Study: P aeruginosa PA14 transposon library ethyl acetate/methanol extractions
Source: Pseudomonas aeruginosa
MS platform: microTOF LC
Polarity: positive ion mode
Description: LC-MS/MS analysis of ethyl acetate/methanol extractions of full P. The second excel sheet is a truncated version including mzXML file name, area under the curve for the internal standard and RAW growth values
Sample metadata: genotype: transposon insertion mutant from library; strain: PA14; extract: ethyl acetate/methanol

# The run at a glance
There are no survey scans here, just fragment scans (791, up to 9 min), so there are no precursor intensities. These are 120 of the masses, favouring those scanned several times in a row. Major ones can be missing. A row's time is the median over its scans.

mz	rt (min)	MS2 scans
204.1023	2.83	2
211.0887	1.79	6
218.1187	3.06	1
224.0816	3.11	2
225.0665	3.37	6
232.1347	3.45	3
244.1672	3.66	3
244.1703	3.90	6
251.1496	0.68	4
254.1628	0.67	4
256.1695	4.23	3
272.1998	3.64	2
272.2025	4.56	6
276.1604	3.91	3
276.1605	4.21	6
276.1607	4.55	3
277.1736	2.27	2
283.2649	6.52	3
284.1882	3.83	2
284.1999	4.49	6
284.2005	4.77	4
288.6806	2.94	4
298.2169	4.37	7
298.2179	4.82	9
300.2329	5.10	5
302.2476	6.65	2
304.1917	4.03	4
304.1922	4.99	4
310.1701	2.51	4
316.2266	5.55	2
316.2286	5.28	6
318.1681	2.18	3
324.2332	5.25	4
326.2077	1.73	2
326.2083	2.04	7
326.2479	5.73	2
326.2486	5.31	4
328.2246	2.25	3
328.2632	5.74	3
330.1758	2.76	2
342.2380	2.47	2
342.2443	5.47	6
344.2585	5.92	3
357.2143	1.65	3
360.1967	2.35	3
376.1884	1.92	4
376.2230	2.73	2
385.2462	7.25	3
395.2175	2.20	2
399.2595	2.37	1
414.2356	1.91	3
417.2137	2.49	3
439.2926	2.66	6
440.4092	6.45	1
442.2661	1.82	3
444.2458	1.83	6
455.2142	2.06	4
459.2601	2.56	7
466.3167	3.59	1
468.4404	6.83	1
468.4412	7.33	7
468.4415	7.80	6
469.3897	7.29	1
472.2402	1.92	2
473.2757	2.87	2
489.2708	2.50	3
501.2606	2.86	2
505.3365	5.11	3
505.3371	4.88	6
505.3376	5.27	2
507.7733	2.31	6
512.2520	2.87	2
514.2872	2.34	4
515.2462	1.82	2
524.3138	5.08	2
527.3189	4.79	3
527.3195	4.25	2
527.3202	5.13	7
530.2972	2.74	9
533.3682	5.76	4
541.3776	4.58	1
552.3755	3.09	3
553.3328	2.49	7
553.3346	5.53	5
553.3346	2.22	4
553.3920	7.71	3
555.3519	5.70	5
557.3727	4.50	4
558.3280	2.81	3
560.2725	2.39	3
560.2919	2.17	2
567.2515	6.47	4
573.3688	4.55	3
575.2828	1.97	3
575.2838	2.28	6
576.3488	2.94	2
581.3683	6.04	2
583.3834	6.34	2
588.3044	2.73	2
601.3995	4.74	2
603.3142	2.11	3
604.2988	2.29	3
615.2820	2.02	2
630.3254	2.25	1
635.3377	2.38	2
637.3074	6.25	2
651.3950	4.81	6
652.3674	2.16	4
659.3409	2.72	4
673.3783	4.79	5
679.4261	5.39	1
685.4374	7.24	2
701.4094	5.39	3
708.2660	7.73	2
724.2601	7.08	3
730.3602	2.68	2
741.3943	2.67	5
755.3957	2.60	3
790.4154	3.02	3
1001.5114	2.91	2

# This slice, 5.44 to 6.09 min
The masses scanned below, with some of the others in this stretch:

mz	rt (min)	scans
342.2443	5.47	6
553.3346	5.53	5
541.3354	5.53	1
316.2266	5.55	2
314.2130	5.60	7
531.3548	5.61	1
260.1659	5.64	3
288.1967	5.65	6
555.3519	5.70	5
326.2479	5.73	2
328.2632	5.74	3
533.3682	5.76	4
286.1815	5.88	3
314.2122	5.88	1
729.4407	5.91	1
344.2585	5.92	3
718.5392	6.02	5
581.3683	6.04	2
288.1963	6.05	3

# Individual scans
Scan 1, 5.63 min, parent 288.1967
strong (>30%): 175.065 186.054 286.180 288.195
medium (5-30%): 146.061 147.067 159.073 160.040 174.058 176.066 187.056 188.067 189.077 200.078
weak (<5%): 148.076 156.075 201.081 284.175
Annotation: Ion formula C18H26NO2+; adduct and structure open.

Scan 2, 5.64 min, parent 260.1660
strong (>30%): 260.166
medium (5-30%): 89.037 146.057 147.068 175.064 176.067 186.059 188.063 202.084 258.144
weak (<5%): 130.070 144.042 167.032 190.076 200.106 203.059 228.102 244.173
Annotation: Best ion formula, uncertain: C16H22NO2+.

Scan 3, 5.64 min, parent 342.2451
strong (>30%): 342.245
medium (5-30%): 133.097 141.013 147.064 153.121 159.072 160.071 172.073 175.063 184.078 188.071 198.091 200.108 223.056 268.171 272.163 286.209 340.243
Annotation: Best ion formula, uncertain: C22H32NO2+. A better scan would help confirm this.

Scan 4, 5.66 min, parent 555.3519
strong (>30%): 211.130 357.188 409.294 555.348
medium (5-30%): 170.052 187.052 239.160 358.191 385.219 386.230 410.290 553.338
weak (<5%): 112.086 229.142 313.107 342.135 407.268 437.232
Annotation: [M+Na]+ of C28H52O9; a weak lead is CCCCCCCCCC(CC(=O)O)OC(=O)CC(CCCCCCC)OC1OC(C)C(O)C(O)C1O or something close to it. Confidence 0.51.
Chance of each structure for C28H52O9 [M+Na]+: CCCCCCCCCC(CC(=O)O)OC(=O)CC(CCCCCCC)OC1OC(C)C(O)C(O)C1O: 40% | CCCCCCCCCC(CC(=O)OC(CCCCCCC)CC(=O)O)OC1OC(C)C(O)C(O)C1O: 15% | other: 45%
Assigned peaks: 555.348: C28H52NaO9+ precursor | 407.268: C20H39O8+ (loss of C8H13NaO) | 239.160: C12H24NaO3+

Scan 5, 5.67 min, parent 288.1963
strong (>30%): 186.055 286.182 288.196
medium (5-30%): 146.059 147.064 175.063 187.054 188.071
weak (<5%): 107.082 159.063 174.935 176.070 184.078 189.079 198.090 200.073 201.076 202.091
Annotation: Ion formula C18H26NO2+; adduct and structure open.

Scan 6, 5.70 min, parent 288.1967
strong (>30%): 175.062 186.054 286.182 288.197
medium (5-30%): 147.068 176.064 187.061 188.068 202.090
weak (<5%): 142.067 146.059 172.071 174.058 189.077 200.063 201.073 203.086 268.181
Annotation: Ion formula C18H26NO2+; adduct and structure open.

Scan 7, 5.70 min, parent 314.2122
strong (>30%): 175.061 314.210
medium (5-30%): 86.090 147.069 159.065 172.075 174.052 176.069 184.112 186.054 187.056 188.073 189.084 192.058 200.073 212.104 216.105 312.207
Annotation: Likely formula C20H27NO2 ([M+H]+, ion C20H28NO2+).

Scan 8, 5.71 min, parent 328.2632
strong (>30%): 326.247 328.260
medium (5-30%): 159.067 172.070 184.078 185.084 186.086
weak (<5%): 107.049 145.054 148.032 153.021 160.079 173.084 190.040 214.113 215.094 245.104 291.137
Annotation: Ion formula C22H34NO+; adduct and structure open.

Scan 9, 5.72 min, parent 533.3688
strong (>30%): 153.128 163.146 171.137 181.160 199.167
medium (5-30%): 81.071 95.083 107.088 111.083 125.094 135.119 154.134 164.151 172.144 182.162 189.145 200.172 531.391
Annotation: Comes out with scan 4, and together they fit one molecule, C28H52O9, as [M+Na]+ there and [M+H]+ here. Going by this scan only: [M+H]+ of C28H52O9; a weak lead is CCCCCCCCCC(CC(=O)OC(CCCCCCC)CC(=O)O)OC1OC(C)C(O)C(O)C1O or something close to it. Confidence 0.52.
Chance of each structure for C28H52O9 [M+H]+: CCCCCCCCCC(CC(=O)OC(CCCCCCC)CC(=O)O)OC1OC(C)C(O)C(O)C1O: 26% | CCCCCCCCCC(CC(=O)O)OC(=O)CC(CCCCCCC)OC1OC(C)C(O)C(O)C1O: 18% | other: 56%
Assigned peaks: 199.167: C12H23O2+ | 181.160: C12H21O+ | 171.137: C10H19O2+ | 153.128: C10H17O+ | 81.071: C6H9+

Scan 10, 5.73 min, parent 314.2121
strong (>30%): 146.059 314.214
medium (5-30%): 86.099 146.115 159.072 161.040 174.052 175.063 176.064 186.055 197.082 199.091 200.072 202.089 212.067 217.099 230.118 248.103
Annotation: Best ion formula, uncertain: C20H28NO2+. Confidence 0.79.
Chance of each structure for C20H27NO2 [M+H]+: 1-hydroxy-2-[(Z)-undec-4-enyl]quinolin-4-one, CCCCCCC=CCCCc1cc(=O)c2ccccc2n1O: 13% | other: 87%
Assigned peaks: 314.214: C20H28NO2+ precursor | 230.118: C14H16NO2+ (loss of C6H12) | 200.072: C12H10NO2+ (loss of C8H18) | 186.055: C11H8NO2+ (loss of C9H20) | 146.059: C9H8NO+ (loss of C11H20O)

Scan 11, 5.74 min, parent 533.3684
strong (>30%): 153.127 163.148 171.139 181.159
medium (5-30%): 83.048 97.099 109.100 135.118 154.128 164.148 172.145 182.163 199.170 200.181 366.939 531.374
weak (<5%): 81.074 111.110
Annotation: Appears at about the same time as scan 4, and the two masses fit one molecule, C28H52O9, as [M+Na]+ there and [M+H]+ here. Without that clue: [M+H]+ of C28H52O9; a weak lead is CCCCCCCCCC(CC(=O)OC(CCCCCCC)CC(=O)O)OC1OC(C)C(O)C(O)C1O or something close to it. Confidence 0.52. Class: Fatty Acyls.
Chance of each structure for C28H52O9 [M+H]+: CCCCCCCCCC(CC(=O)OC(CCCCCCC)CC(=O)O)OC1OC(C)C(O)C(O)C1O: 26% | CCCCCCCCCC(CC(=O)O)OC(=O)CC(CCCCCCC)OC1OC(C)C(O)C(O)C1O: 18% | other: 56%
Assigned peaks: 199.170: C12H23O2+ | 181.159: C12H21O+ | 171.139: C10H19O2+ | 163.148: C12H19+ | 153.127: C10H17O+ | 135.118: C10H15+ | 109.100: C8H13+ | 83.048: C5H7O+

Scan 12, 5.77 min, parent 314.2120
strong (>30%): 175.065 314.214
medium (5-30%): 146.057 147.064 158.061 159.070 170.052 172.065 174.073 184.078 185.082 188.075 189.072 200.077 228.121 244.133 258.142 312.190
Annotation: Best ion formula, uncertain: C20H28NO2+. Much of the strong signal is not assigned to this ion.

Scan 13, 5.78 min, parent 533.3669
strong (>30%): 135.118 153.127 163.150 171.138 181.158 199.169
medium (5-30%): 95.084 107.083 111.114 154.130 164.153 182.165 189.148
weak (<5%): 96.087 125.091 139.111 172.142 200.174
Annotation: Appears at about the same time as scan 4, and together they fit one molecule, C28H52O9, as [M+Na]+ there and [M+H]+ here. From this scan alone: [M+H]+ of C28H52O9; a weak lead is CCCCCCCCCC(CC(=O)OC(CCCCCCC)CC(=O)O)OC1OC(C)C(O)C(O)C1O or something close to it. Confidence 0.52. Class: Fatty Acyls.
Chance of each structure for C28H52O9 [M+H]+: CCCCCCCCCC(CC(=O)OC(CCCCCCC)CC(=O)O)OC1OC(C)C(O)C(O)C1O: 26% | CCCCCCCCCC(CC(=O)O)OC(=O)CC(CCCCCCC)OC1OC(C)C(O)C(O)C1O: 18% | other: 56%
Assigned peaks: 199.169: C12H23O2+ | 189.148: C10H21O3+ | 181.158: C12H21O+ | 171.138: C10H19O2+ | 153.127: C10H17O+ | 139.111: C9H15O+ | 135.118: C10H15+ | 95.084: C7H11+

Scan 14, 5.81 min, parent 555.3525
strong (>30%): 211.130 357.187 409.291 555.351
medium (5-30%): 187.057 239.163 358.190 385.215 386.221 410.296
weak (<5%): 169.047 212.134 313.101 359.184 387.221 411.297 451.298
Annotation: [M+Na]+ of C28H52O9; a weak lead is CCCCCCCCCC(CC(=O)O)OC(=O)CC(CCCCCCC)OC1OC(C)C(O)C(O)C1O or something close to it. Confidence 0.52.
Chance of each structure for C28H52O9 [M+Na]+: CCCCCCCCCC(CC(=O)O)OC(=O)CC(CCCCCCC)OC1OC(C)C(O)C(O)C1O: 40% | CCCCCCCCCC(CC(=O)OC(CCCCCCC)CC(=O)O)OC1OC(C)C(O)C(O)C1O: 15% | other: 45%
Assigned peaks: 555.351: C28H52NaO9+ precursor | 409.291: C22H42NaO5+ (loss of C6H10O4) | 385.215: C18H34NaO7+ (loss of C10H18O2) | 211.130: C10H20NaO3+ | 187.057: C6H12NaO5+ | 169.047: C6H10NaO4+

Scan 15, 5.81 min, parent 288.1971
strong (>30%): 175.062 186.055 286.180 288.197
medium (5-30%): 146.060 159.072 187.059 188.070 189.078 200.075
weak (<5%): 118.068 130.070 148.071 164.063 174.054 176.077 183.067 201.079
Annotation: Ion formula C18H26NO2+; adduct and structure open.

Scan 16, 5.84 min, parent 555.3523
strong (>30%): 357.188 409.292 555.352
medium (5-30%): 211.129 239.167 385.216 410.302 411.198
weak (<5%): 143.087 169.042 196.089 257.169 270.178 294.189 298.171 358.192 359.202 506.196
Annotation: [M+Na]+ of C28H52O9; a weak lead is CCCCCCCCCC(CC(=O)O)OC(=O)CC(CCCCCCC)OC1OC(C)C(O)C(O)C1O or something close to it. Confidence 0.51. Class: Fatty Acyls.
Chance of each structure for C28H52O9 [M+Na]+: CCCCCCCCCC(CC(=O)O)OC(=O)CC(CCCCCCC)OC1OC(C)C(O)C(O)C1O: 40% | CCCCCCCCCC(CC(=O)OC(CCCCCCC)CC(=O)O)OC1OC(C)C(O)C(O)C1O: 15% | other: 45%
Assigned peaks: 555.352: C28H52NaO9+ precursor | 411.198: C19H32NaO8+ (loss of C9H20O) | 409.292: C22H42NaO5+ (loss of C6H10O4) | 385.216: C18H34NaO7+ (loss of C10H18O2) | 359.202: C16H32NaO7+ (loss of C12H20O2) | 211.129: C10H20NaO3+ | 143.087: C11H11+

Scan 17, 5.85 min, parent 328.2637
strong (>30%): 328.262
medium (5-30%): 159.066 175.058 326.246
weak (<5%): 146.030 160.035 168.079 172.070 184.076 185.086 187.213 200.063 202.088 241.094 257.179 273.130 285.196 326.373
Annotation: Best ion formula, uncertain: C22H34NO+. A better scan would help confirm this.

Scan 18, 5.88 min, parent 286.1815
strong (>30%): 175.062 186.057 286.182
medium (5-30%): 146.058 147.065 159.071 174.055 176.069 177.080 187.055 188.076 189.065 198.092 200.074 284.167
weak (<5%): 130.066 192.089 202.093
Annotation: Likely formula C18H23NO2 ([M+H]+, ion C18H24NO2+).

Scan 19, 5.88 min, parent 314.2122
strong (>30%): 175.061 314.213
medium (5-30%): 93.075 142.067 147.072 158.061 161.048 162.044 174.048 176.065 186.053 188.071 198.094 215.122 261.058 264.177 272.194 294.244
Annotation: Likely formula C20H27NO2 ([M+H]+, ion C20H28NO2+). Confidence 0.85.
Chance of each structure for C20H27NO2 [M+H]+: 1-hydroxy-2-[(Z)-undec-4-enyl]quinolin-4-one, CCCCCCC=CCCCc1cc(=O)c2ccccc2n1O: 34% | 1-methoxy-3-methyl-2-[(E)-non-2-enyl]quinolin-4-one, CCCCCCC=CCc1c(C)c(=O)c2ccccc2n1OC: 11% | 2-((Z)-undec-4'-enyl)-4-hydroxyquinoline N-oxide, CCCCCCC=CCCCc1cc(O)c2ccccc2[n+]1[O-]: 5% | other: 50%
Assigned peaks: 314.213: C20H28NO2+ precursor | 264.177: C19H22N+ | 198.094: C13H12NO+ (loss of C7H16O) | 188.071: C11H10NO2+ (loss of C9H18) | 186.053: C11H8NO2+ (loss of C9H20) | 158.061: C10H8NO+ (loss of C10H20O)

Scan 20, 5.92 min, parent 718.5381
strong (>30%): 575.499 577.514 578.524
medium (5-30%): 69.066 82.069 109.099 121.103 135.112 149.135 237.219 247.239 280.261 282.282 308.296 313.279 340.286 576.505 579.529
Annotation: Probably PE 34:1, C39H76NO8P, as [M+H]+. Confidence 0.71.
Assigned peaks: 578.524: C33H73NO4P+ (loss of C6H4O4) | 340.286: C20H38NO3+ | 308.296: C20H38NO+ | 282.282: C18H36NO+ | 280.261: C18H34NO+ | 247.239: C18H31+ | 237.219: C16H29O+

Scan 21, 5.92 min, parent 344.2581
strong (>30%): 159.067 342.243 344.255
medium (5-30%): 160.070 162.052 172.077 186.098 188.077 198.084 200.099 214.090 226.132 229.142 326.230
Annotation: Best ion formula, uncertain: C22H34NO2+. A better scan would help confirm this.

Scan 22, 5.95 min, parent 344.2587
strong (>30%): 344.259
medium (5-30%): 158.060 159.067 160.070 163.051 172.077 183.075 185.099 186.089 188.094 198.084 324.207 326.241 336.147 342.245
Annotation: Best ion formula, uncertain: C22H34NO2+.

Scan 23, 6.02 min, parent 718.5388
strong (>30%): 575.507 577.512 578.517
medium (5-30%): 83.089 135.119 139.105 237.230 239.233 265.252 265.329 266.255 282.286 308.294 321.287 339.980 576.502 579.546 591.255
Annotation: Probably PE 34:1, C39H76NO8P, as [M+H]+. Confidence 0.75.
Assigned peaks: 576.502: C36H66NO4+ | 575.507: C37H67O4+ | 308.294: C20H38NO+ | 265.252: C18H33O+

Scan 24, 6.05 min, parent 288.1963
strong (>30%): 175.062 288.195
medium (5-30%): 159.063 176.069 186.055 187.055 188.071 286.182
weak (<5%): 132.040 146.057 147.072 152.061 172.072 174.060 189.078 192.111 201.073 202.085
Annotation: Ion formula C18H26NO2+; adduct and structure open.

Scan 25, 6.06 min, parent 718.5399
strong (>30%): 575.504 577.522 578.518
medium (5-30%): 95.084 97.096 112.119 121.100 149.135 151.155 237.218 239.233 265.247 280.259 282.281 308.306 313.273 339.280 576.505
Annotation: Probably PE 34:1, C39H76NO8P, as [M+H]+. Confidence 0.75.
Assigned peaks: 577.522: C37H69O4+ (loss of C2H8NO4P) | 575.504: C37H67O4+ | 313.273: C19H37O3+ | 282.281: C18H36NO+ | 121.100: C9H13+ | 95.084: C7H11+

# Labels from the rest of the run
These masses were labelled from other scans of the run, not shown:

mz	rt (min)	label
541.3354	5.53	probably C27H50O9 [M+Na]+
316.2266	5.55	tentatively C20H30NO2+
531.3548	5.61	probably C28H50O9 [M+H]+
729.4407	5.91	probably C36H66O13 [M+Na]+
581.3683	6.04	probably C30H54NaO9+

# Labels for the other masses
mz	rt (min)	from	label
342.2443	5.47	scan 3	tentatively C22H32NO2+
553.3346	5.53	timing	probably [M+Na]+ of the molecule that gives 531.3548 (C28H50O9)
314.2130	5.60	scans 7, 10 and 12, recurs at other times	probably C20H27NO2 [M+H]+ (perhaps background, or a peak's tail)
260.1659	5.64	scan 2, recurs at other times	tentatively C16H22NO2+ (perhaps background, or a peak's tail)
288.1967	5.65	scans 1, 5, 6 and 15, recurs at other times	probably C18H26NO2+ (perhaps background, or a peak's tail)
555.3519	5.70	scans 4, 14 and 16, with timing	tentatively CCCCCCCCCC(CC(=O)O)OC(=O)CC(CCCCCCC)OC1OC(C)C(O)C(O)C1O or an isomer, C28H52O9 [M+Na]+, though it may just be [M+Na]+ of the molecule that gives 533.3682 (C28H52O9)
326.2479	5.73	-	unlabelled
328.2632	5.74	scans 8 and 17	probably C22H34NO+
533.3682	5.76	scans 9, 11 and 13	tentatively CCCCCCCCCC(CC(=O)OC(CCCCCCC)CC(=O)O)OC1OC(C)C(O)C(O)C1O or an isomer, C28H52O9 [M+H]+
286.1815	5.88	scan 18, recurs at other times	probably C18H23NO2 [M+H]+ (perhaps background, or a peak's tail)
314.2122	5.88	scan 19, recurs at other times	probably C20H27NO2 [M+H]+ (perhaps background, or a peak's tail)
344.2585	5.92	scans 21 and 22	tentatively C22H34NO2+
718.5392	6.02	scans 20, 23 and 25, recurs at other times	likely PE 34:1, C39H76NO8P [M+H]+ (perhaps background, or a peak's tail)
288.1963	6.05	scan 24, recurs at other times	probably C18H26NO2+ (perhaps background, or a peak's tail)

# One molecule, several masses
- At 5.61 min, 2 masses probably come from one molecule, C28H50O9: 531.3548 [M+H]+ and 553.3346 [M+Na]+.